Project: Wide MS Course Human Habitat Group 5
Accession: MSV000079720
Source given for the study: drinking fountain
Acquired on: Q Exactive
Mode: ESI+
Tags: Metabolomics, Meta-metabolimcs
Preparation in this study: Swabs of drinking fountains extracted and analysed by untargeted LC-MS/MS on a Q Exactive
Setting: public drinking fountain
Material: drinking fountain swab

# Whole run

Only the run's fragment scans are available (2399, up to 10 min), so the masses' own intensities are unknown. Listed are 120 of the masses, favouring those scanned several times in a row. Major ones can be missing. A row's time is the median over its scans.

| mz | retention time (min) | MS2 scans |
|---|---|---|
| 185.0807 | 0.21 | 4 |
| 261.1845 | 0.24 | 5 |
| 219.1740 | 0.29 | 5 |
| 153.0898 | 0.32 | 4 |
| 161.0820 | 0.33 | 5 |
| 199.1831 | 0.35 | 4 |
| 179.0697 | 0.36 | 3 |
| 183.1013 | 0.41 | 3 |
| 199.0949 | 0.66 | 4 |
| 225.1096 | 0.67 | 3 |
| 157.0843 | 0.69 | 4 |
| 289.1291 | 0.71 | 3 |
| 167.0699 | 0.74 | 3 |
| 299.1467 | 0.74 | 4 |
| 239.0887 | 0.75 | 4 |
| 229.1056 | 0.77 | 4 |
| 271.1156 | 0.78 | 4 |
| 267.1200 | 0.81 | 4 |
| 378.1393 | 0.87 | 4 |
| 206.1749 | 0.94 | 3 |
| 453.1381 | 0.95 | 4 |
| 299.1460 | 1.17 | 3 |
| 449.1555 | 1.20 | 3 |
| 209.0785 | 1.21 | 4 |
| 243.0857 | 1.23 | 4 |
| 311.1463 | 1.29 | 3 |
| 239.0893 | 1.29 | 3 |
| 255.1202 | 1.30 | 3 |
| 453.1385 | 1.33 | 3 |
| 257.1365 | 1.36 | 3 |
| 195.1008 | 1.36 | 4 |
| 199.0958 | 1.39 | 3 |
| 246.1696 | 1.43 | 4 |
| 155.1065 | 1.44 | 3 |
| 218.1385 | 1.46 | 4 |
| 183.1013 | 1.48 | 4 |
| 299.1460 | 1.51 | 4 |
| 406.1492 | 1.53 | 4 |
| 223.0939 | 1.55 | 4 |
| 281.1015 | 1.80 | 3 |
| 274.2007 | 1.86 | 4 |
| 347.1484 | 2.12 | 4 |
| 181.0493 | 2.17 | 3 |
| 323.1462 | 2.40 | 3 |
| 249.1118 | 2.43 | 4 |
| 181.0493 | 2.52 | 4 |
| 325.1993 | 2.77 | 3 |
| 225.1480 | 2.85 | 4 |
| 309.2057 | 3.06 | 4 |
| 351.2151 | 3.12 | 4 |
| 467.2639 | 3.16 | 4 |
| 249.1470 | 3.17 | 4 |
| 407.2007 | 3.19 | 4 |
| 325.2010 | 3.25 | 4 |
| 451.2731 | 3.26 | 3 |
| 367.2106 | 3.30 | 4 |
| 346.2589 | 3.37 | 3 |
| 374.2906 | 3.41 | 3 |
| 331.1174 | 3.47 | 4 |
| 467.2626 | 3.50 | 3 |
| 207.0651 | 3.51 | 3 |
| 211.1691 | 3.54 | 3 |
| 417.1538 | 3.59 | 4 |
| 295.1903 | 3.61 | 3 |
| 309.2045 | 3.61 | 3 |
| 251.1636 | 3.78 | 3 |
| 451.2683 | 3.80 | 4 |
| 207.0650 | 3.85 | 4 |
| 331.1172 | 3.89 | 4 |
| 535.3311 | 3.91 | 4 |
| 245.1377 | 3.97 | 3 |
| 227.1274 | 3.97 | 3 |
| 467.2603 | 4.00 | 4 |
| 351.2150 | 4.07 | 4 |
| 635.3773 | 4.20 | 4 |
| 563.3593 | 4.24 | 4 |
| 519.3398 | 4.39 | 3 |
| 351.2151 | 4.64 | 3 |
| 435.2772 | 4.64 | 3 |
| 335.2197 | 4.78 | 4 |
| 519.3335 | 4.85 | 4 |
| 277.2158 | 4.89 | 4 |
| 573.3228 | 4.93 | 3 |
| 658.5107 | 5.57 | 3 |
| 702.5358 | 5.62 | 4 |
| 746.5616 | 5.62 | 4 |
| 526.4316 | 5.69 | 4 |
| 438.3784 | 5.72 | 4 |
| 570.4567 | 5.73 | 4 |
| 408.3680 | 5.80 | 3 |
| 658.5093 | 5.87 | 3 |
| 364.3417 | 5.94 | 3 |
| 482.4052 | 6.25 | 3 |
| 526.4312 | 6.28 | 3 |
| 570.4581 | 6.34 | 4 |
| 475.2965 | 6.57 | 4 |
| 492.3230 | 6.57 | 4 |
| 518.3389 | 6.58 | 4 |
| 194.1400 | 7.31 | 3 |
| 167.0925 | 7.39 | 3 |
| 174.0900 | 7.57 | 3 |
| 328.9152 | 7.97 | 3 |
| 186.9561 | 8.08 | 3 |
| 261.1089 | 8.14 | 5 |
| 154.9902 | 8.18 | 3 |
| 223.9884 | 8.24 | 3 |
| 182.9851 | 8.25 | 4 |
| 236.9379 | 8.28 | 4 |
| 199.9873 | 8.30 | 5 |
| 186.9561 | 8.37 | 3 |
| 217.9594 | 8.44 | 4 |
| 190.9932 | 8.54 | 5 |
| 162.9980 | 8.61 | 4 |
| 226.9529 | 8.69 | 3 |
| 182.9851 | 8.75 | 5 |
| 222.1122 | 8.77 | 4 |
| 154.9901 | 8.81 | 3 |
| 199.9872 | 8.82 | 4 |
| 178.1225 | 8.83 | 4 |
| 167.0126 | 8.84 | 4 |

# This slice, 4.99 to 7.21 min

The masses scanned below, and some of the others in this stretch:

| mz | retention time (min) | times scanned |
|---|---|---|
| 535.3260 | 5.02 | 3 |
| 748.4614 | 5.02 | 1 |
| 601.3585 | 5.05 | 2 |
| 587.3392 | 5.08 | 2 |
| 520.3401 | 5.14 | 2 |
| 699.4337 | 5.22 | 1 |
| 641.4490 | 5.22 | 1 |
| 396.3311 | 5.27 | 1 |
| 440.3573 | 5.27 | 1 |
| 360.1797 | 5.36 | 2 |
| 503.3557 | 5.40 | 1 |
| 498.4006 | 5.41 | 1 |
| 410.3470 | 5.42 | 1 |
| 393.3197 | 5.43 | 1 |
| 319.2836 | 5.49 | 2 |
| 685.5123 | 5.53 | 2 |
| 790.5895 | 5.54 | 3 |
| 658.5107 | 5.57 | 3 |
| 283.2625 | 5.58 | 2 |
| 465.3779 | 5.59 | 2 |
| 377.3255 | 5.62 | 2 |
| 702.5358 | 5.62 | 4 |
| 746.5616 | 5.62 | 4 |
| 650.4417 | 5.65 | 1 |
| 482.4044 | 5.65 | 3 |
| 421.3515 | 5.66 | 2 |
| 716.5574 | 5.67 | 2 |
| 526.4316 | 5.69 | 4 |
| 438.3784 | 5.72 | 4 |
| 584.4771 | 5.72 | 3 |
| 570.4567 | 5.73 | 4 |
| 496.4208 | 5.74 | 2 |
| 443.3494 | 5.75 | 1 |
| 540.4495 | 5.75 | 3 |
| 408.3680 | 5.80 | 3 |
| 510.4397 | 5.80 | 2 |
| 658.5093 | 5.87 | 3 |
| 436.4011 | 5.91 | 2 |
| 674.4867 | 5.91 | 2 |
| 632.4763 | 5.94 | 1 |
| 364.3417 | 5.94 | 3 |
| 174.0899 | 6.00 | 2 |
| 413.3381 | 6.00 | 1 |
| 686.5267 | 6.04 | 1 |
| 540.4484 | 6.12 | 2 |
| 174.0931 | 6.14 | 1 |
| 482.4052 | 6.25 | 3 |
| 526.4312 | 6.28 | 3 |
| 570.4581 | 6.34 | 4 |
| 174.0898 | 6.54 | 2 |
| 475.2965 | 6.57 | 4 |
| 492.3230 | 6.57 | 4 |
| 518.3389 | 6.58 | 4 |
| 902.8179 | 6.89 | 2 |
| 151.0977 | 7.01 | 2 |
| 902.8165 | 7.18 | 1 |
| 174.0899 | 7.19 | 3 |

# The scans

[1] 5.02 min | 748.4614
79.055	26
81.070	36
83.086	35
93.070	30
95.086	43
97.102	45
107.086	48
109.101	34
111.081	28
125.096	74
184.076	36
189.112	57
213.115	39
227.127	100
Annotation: Formula candidates: C41H66NO11+ 0.51. Top candidate: [M+H]+ of C41H65NO11. Under C41H66NO11+: fragment formulas: 227.127 C12H19O4+, 189.112 C9H17O4+, 184.076 C12H10NO+, 111.081 C7H11O+, 109.101 C8H13+, 107.086 C8H11+, 97.102 C7H13+, 95.086 C7H11+, 93.070 C7H9+, 83.086 C6H11+, 81.070 C6H9+, 79.055 C6H7+. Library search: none.

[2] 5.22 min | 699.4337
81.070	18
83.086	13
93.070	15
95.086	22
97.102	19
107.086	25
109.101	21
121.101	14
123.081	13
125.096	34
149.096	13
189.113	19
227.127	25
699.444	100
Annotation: Small ions: 109.101 C8H13+, 107.086 C8H11+, 97.102 C7H13+, 95.086 C7H11+, 93.070 C7H9+, 83.086 C6H11+, 81.070 C6H9+. Formula candidates: C37H63O12+ 0.12. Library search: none.

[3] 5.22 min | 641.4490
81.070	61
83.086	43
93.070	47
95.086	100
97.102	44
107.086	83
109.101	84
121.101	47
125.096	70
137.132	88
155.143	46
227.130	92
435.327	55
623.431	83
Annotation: Small ions: 155.143 C10H19O+, 137.132 C10H17+, 109.101 C8H13+, 107.086 C8H11+, 97.102 C7H13+, 95.086 C7H11+, 93.070 C7H9+, 83.086 C6H11+, 81.070 C6H9+. No confident formula. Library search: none.

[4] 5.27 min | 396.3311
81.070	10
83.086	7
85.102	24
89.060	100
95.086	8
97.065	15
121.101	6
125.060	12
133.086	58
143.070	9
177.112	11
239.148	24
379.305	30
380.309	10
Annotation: Likely formula C20H42O6 ([M+NH4]+, ion C20H46NO6+). Confidence 0.93. Likely class: Organooxygen compounds.
Peaks: 81.070: C6H9+; 83.086: C6H11+; 85.102: C6H13+; 89.060: C4H9O2+; 95.086: C7H11+; 97.065: C6H9O+; 125.060: C7H9O2+; 143.070: C7H11O3+; 177.112: C8H17O4+; 239.148: C10H23O6+; 379.305: C20H43O6+ (NH3 lost)
Chance of each structure for C20H42O6 [M+NH4]+: 2-[2-[2-[2-(2-decoxyethoxy)ethoxy]ethoxy]ethoxy]ethanol, CCCCCCCCCCOCCOCCOCCOCCOCCO 0.52; CCCCC(C)CCCCOCCOCCOCCOCCOCCO 0.06; CCCCCCC(C)CCOCCOCCOCCOCCOCCO 0.05; CC(C)CCCCCCCOCCOCCOCCOCCOCCO 0.04; CCCCCC(C)CCCOCCOCCOCCOCCOCCO 0.04; other 0.29

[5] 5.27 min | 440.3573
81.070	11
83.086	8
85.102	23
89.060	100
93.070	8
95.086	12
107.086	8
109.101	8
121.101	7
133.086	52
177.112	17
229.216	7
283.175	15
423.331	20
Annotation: Likely formula C22H46O7 ([M+NH4]+, ion C22H50NO7+). Confidence 0.97. Likely class: Organooxygen compounds.
Peaks: 81.070: C6H9+; 83.086: C6H11+; 85.102: C6H13+; 89.060: C4H9O2+; 93.070: C7H9+; 95.086: C7H11+; 107.086: C8H11+; 109.101: C8H13+; 177.112: C8H17O4+; 229.216: C14H29O2+; 283.175: C12H27O7+; 423.331: C22H47O7+ (NH3 lost)
Chance of each structure for C22H46O7 [M+NH4]+: CCCCCCCCCCOCCOCCOCCOCCOCCOCCO 0.44; CC(C)CCCCCCCOCCOCCOCCOCCOCCOCCO 0.05; other 0.51

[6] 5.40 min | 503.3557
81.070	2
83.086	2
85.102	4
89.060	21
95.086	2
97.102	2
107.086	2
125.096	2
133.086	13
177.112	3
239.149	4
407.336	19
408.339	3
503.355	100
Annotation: Likely formula C25H52O8 ([M+Na]+, ion C25H52NaO8+). Confidence 0.92. Likely class: Organooxygen compounds. Another ion of the same compound would help confirm this.
Peaks: 81.070: C6H9+; 83.086: C6H11+; 85.102: C6H13+; 89.060: C4H9O2+; 95.086: C7H11+; 97.102: C7H13+; 107.086: C8H11+; 177.112: C8H17O4+; 239.149: C10H23O6+; 407.336: C22H47O6+ (C3H5NaO2 lost); 503.355: precursor

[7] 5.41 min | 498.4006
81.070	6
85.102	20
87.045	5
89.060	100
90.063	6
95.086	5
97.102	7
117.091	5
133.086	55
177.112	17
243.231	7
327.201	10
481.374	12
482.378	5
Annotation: Appears at about the same time as scan 6, and together they fit one molecule, C25H52O8, as [M+Na]+ there and [M+NH4]+ here. [M+NH4]+ of C25H52O8; a weak lead is CCCCCCCCCCCOCCOCCOCCOCCOCCOCCOCCO or something close to it. Confidence 0.51. Likely class: Organooxygen compounds.
Peaks: 81.070: C6H9+; 85.102: C6H13+; 87.045: C4H7O2+; 89.060: C4H9O2+; 95.086: C7H11+; 97.102: C7H13+; 117.091: C6H13O2+; 177.112: C8H17O4+; 243.231: C15H31O2+; 327.201: C14H31O8+; 481.374: C25H53O8+ (NH3 lost)
Chance of each structure for C25H52O8 [M+NH4]+: CCCCCCCCCCCOCCOCCOCCOCCOCCOCCOCCO 0.37; other 0.63

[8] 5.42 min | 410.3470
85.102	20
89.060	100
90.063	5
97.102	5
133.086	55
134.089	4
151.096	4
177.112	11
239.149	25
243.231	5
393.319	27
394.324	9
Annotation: [M+NH4]+ of C21H44O6; a weak lead is 2-[2-[2-[2-(2-undecoxyethoxy)ethoxy]ethoxy]ethoxy]ethanol, CCCCCCCCCCCOCCOCCOCCOCCOCCO or something close to it. Confidence 0.65. Likely class: Organooxygen compounds.
Peaks: 85.102: C6H13+; 97.102: C7H13+; 151.096: C6H15O4+; 239.149: C10H23O6+; 393.319: C21H45O6+ (NH3 lost)

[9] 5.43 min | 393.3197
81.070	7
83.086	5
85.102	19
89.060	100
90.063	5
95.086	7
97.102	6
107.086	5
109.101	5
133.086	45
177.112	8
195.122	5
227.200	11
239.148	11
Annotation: Elutes with scan 8, and together they fit one molecule, C21H44O6, as [M+NH4]+ there and [M+H]+ here. So this ion is probably C21H45O6+.
Peaks: 81.070: C6H9+; 83.086: C6H11+; 85.102: C6H13+; 95.086: C7H11+; 97.102: C7H13+; 107.086: C8H11+; 109.101: C8H13+; 195.122: C8H19O5+; 239.148: C10H23O6+
Chance of each structure for C21H44O6 [M+H]+: 2-[2-[2-[2-(2-undecoxyethoxy)ethoxy]ethoxy]ethoxy]ethanol, CCCCCCCCCCCOCCOCCOCCOCCOCCO 0.51; CCCCCCCCC(C)COCCOCCOCCOCCOCCO 0.04; CCCCCCCC(C)CCOCCOCCOCCOCCOCCO 0.03; CCCCCCC(C)CCCOCCOCCOCCOCCOCCO 0.03; other 0.39

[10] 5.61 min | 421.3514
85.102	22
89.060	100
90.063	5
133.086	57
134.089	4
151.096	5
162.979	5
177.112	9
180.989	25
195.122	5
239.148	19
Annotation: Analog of Laureth-5 (CCCCCCCCCCCCOCCOCCOCCOCCOCCO); mass difference +14.0157, +CH2. Formula C23H48O6, [M+H]+. Suggests one more CH2 (methylated form or homolog). The scaffold is a hypothesis.
Peaks: 85.102: C6H13+; 151.096: C6H15O4+; 195.122: C8H19O5+; 239.148: C10H23O6+

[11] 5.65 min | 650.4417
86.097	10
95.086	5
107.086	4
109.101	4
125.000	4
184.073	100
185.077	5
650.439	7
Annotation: The ion is C33H65NO9P+. Confidence 0.92. Likely class: Glycerophospholipids.
Peaks: 86.097: C5H12N+; 95.086: C7H11+; 107.086: C8H11+; 109.101: C8H13+; 125.000: C2H6O4P+; 184.073: C5H15NO4P+; 650.439: precursor

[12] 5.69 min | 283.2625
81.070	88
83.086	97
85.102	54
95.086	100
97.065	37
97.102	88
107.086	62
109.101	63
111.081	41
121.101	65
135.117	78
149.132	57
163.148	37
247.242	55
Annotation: Level 3: C18H34O2 | [M+H]+ | FA 18:1 or isomer. Compound class: fatty acid.
Peaks: 81.070: C6H9+; 83.086: C6H11+; 85.102: C6H13+; 95.086: C7H11+; 97.065: C6H9O+; 97.102: C7H13+; 107.086: C8H11+; 109.101: C8H13+; 111.081: C7H11O+; 135.117: C10H15+; 149.132: C11H17+; 247.242: C18H31+ (2 H2O lost)

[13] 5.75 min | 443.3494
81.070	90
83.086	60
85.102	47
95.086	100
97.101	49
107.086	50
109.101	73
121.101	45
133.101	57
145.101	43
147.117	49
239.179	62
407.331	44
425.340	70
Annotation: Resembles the [M+H-H2O]+ spectrum of cholestan-6-oxo-3,5-diol (LMST01010126) (CC(C)CCCC(C)C1CCC2C3CC(=O)C4(O)CC(O)CCC4(C)C3CCC12C, m/z 401.3414); the precursor differs by +C2H2O. That gives C29H47O3+. The formula is firmer than the structure.
Peaks: 81.070: C6H9+; 83.086: C6H11+; 95.086: C7H11+; 97.101: C7H13+; 107.086: C8H11+; 109.101: C8H13+; 145.101: C11H13+; 147.117: C11H15+; 407.331: C29H43O+ (2 H2O lost); 425.340: C29H45O2+ (H2O lost)

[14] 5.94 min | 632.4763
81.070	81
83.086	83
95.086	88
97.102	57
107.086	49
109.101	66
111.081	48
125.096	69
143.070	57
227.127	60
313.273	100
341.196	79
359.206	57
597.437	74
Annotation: The ion is C34H66NO9+. Confidence 0.99.
Peaks: 81.070: C6H9+; 83.086: C6H11+; 95.086: C7H11+; 97.102: C7H13+; 107.086: C8H11+; 109.101: C8H13+; 111.081: C7H11O+; 143.070: C7H11O3+; 227.127: C12H19O4+; 313.273: C19H37O3+; 341.196: C18H29O6+; 359.206: C18H31O7+; 597.437: C34H61O8+ (H2O + NH3 lost)

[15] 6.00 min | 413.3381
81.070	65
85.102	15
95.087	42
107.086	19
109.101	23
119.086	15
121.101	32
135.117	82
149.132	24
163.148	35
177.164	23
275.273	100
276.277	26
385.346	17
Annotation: The ion is C28H45O2+. Confidence 0.96.
Peaks: 81.070: C6H9+; 85.102: C6H13+; 107.086: C8H11+; 109.101: C8H13+; 119.086: C9H11+; 135.117: C10H15+; 149.132: C11H17+; 163.148: C12H19+; 177.164: C13H21+; 275.273: C20H35+; 385.346: C27H45O+ (CO lost)

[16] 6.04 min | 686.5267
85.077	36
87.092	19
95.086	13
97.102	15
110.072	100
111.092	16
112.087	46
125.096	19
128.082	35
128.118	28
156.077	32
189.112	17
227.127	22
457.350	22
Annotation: Small ions: 156.077 C6H10N3O2+, 128.118 C6H14N3+, 128.082 C5H10N3O+, 111.092 C6H11N2+, 97.102 C7H13+, 95.086 C7H11+, 87.092 C4H11N2+, 85.077 C4H9N2+. No confident formula. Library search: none.

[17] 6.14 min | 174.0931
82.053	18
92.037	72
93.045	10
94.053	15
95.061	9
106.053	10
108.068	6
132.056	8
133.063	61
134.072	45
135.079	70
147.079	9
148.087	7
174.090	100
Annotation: No confident formula. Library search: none.

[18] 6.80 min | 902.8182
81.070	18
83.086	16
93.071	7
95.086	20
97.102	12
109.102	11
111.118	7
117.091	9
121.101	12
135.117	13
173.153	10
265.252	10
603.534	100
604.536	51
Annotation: Level 3: TG 54:3 | C57H104O6 | [M+NH4]+.
Peaks: 81.070: C6H9+; 83.086: C6H11+; 95.086: C7H11+; 97.102: C7H13+; 109.102: C8H13+; 117.091: C6H13O2+; 135.117: C10H15+; 173.153: C10H21O2+; 265.252: C18H33O+; 603.534: C39H71O4+

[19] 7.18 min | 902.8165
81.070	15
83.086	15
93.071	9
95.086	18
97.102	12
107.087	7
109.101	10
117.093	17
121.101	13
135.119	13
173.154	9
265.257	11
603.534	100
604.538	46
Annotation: Level 3: TG 54:3 | C57H104O6 | [M+NH4]+. Only the total of carbons and double bonds is known.
Peaks: 81.070: C6H9+; 83.086: C6H11+; 95.086: C7H11+; 97.102: C7H13+; 109.101: C8H13+; 173.154: C10H21O2+; 603.534: C39H71O4+

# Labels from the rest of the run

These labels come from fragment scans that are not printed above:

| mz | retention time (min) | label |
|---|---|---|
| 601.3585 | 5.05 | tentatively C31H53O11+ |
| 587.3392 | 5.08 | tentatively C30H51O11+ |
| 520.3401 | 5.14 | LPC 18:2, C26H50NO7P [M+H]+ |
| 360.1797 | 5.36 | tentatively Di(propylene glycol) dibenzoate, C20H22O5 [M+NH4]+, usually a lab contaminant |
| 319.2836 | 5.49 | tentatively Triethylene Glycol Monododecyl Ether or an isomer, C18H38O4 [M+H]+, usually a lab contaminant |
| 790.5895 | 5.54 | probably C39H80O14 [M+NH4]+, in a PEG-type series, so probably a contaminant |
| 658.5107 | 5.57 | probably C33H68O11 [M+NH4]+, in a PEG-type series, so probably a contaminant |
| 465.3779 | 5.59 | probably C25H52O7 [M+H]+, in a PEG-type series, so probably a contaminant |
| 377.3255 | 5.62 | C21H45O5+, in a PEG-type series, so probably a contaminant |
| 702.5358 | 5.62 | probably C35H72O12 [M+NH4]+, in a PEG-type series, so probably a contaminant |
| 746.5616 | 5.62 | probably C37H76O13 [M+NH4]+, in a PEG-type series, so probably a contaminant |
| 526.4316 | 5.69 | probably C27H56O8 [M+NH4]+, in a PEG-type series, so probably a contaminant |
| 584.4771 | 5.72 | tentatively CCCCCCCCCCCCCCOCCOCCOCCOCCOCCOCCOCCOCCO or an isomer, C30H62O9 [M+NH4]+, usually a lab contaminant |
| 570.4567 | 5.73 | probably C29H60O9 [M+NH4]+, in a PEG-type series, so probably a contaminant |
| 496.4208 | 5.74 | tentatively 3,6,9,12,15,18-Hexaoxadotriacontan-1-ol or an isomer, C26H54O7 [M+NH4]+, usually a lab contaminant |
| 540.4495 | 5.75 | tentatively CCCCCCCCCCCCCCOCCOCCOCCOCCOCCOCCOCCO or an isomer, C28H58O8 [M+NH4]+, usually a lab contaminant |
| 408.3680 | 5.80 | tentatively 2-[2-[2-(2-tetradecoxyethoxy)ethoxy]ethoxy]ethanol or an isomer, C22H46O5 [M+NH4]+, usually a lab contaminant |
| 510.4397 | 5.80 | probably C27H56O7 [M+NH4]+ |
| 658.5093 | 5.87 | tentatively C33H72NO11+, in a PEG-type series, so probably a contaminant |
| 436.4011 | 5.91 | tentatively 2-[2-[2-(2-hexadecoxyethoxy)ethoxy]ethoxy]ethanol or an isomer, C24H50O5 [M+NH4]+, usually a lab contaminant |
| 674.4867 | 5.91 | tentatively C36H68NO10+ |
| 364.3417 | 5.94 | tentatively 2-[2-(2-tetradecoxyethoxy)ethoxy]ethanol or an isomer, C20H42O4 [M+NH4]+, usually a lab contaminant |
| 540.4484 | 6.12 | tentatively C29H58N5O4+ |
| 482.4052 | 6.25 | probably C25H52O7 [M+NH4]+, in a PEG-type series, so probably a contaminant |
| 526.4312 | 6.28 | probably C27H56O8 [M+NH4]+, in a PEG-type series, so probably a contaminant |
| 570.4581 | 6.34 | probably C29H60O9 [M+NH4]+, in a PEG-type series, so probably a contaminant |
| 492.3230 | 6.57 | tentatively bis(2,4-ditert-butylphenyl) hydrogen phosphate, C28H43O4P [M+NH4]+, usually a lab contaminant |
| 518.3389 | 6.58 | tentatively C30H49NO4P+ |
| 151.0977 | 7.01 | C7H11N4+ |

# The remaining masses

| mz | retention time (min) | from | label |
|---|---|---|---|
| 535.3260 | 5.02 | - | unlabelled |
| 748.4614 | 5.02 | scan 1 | unlabelled |
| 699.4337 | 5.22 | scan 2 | unlabelled |
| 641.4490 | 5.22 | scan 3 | unlabelled |
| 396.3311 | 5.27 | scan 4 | probably C20H42O6 [M+NH4]+ |
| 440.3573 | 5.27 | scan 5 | probably C22H46O7 [M+NH4]+ |
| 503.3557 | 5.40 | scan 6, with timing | probably [M+Na]+ of the molecule that gives 498.4006 (tentatively CCCCCCCCCCCOCCOCCOCCOCCOCCOCCOCCO or an isomer), usually a lab contaminant |
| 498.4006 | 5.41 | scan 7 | tentatively CCCCCCCCCCCOCCOCCOCCOCCOCCOCCOCCO or an isomer, C25H52O8 [M+NH4]+, usually a lab contaminant |
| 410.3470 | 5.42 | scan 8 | tentatively 2-[2-[2-[2-(2-undecoxyethoxy)ethoxy]ethoxy]ethoxy]ethanol or an isomer, C21H44O6 [M+NH4]+, usually a lab contaminant |
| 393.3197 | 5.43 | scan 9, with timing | probably [M+H]+ of the molecule that gives 410.3470 (C21H44O6), usually a lab contaminant |
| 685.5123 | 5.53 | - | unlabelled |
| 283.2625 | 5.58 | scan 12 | tentatively FA 18:1 or an isomer, C18H34O2 [M+H]+ |
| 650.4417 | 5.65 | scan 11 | C33H65NO9P+ |
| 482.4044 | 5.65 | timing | probably [M+NH4]+ of the molecule that gives 465.3779 (C25H52O7), in a PEG-type series, so probably a contaminant |
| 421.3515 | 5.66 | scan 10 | probably C23H48O6 [M+H]+, in a PEG-type series, so probably a contaminant |
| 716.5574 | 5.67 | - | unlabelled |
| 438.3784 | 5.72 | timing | probably [M+NH4]+ of the molecule that gives 421.3515 (C23H48O6), in a PEG-type series, so probably a contaminant |
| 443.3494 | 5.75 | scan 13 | C29H47O3+ |
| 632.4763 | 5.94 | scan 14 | C34H66NO9+ |
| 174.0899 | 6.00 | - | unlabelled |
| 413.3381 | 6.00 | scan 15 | C28H45O2+ |
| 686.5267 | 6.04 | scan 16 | unlabelled |
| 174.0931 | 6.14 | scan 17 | unlabelled |
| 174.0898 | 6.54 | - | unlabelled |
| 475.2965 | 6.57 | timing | probably [M+H]+ of the molecule that gives 492.3230 (C28H43O4P), usually a lab contaminant |
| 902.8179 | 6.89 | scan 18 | TG 54:3, C57H104O6 [M+NH4]+ |
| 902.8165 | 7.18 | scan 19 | TG 54:3, C57H104O6 [M+NH4]+ |
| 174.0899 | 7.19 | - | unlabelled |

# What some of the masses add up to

- At 5.41 min, 2 masses probably come from one molecule, tentatively CCCCCCCCCCCOCCOCCOCCOCCOCCOCCOCCO or an isomer (C25H52O8), usually a lab contaminant: 498.4006 [M+NH4]+ and 503.3557 [M+Na]+.
- At 5.42 min, 2 masses probably come from one molecule, tentatively 2-[2-[2-[2-(2-undecoxyethoxy)ethoxy]ethoxy]ethoxy]ethanol or an isomer (C21H44O6), usually a lab contaminant: 410.3470 [M+NH4]+ and 393.3197 [M+H]+.
- At 5.59 min, 2 masses probably come from one molecule, C25H52O7, in a PEG-type series, so probably a contaminant: 465.3779 [M+H]+ and 482.4044 [M+NH4]+.
- At 5.66 min, 2 masses probably come from one molecule, C23H48O6, in a PEG-type series, so probably a contaminant: 421.3515 [M+H]+ and 438.3784 [M+NH4]+.
- At 6.57 min, 2 masses probably come from one molecule, tentatively bis(2,4-ditert-butylphenyl) hydrogen phosphate (C28H43O4P), usually a lab contaminant: 492.3230 [M+NH4]+ and 475.2965 [M+H]+.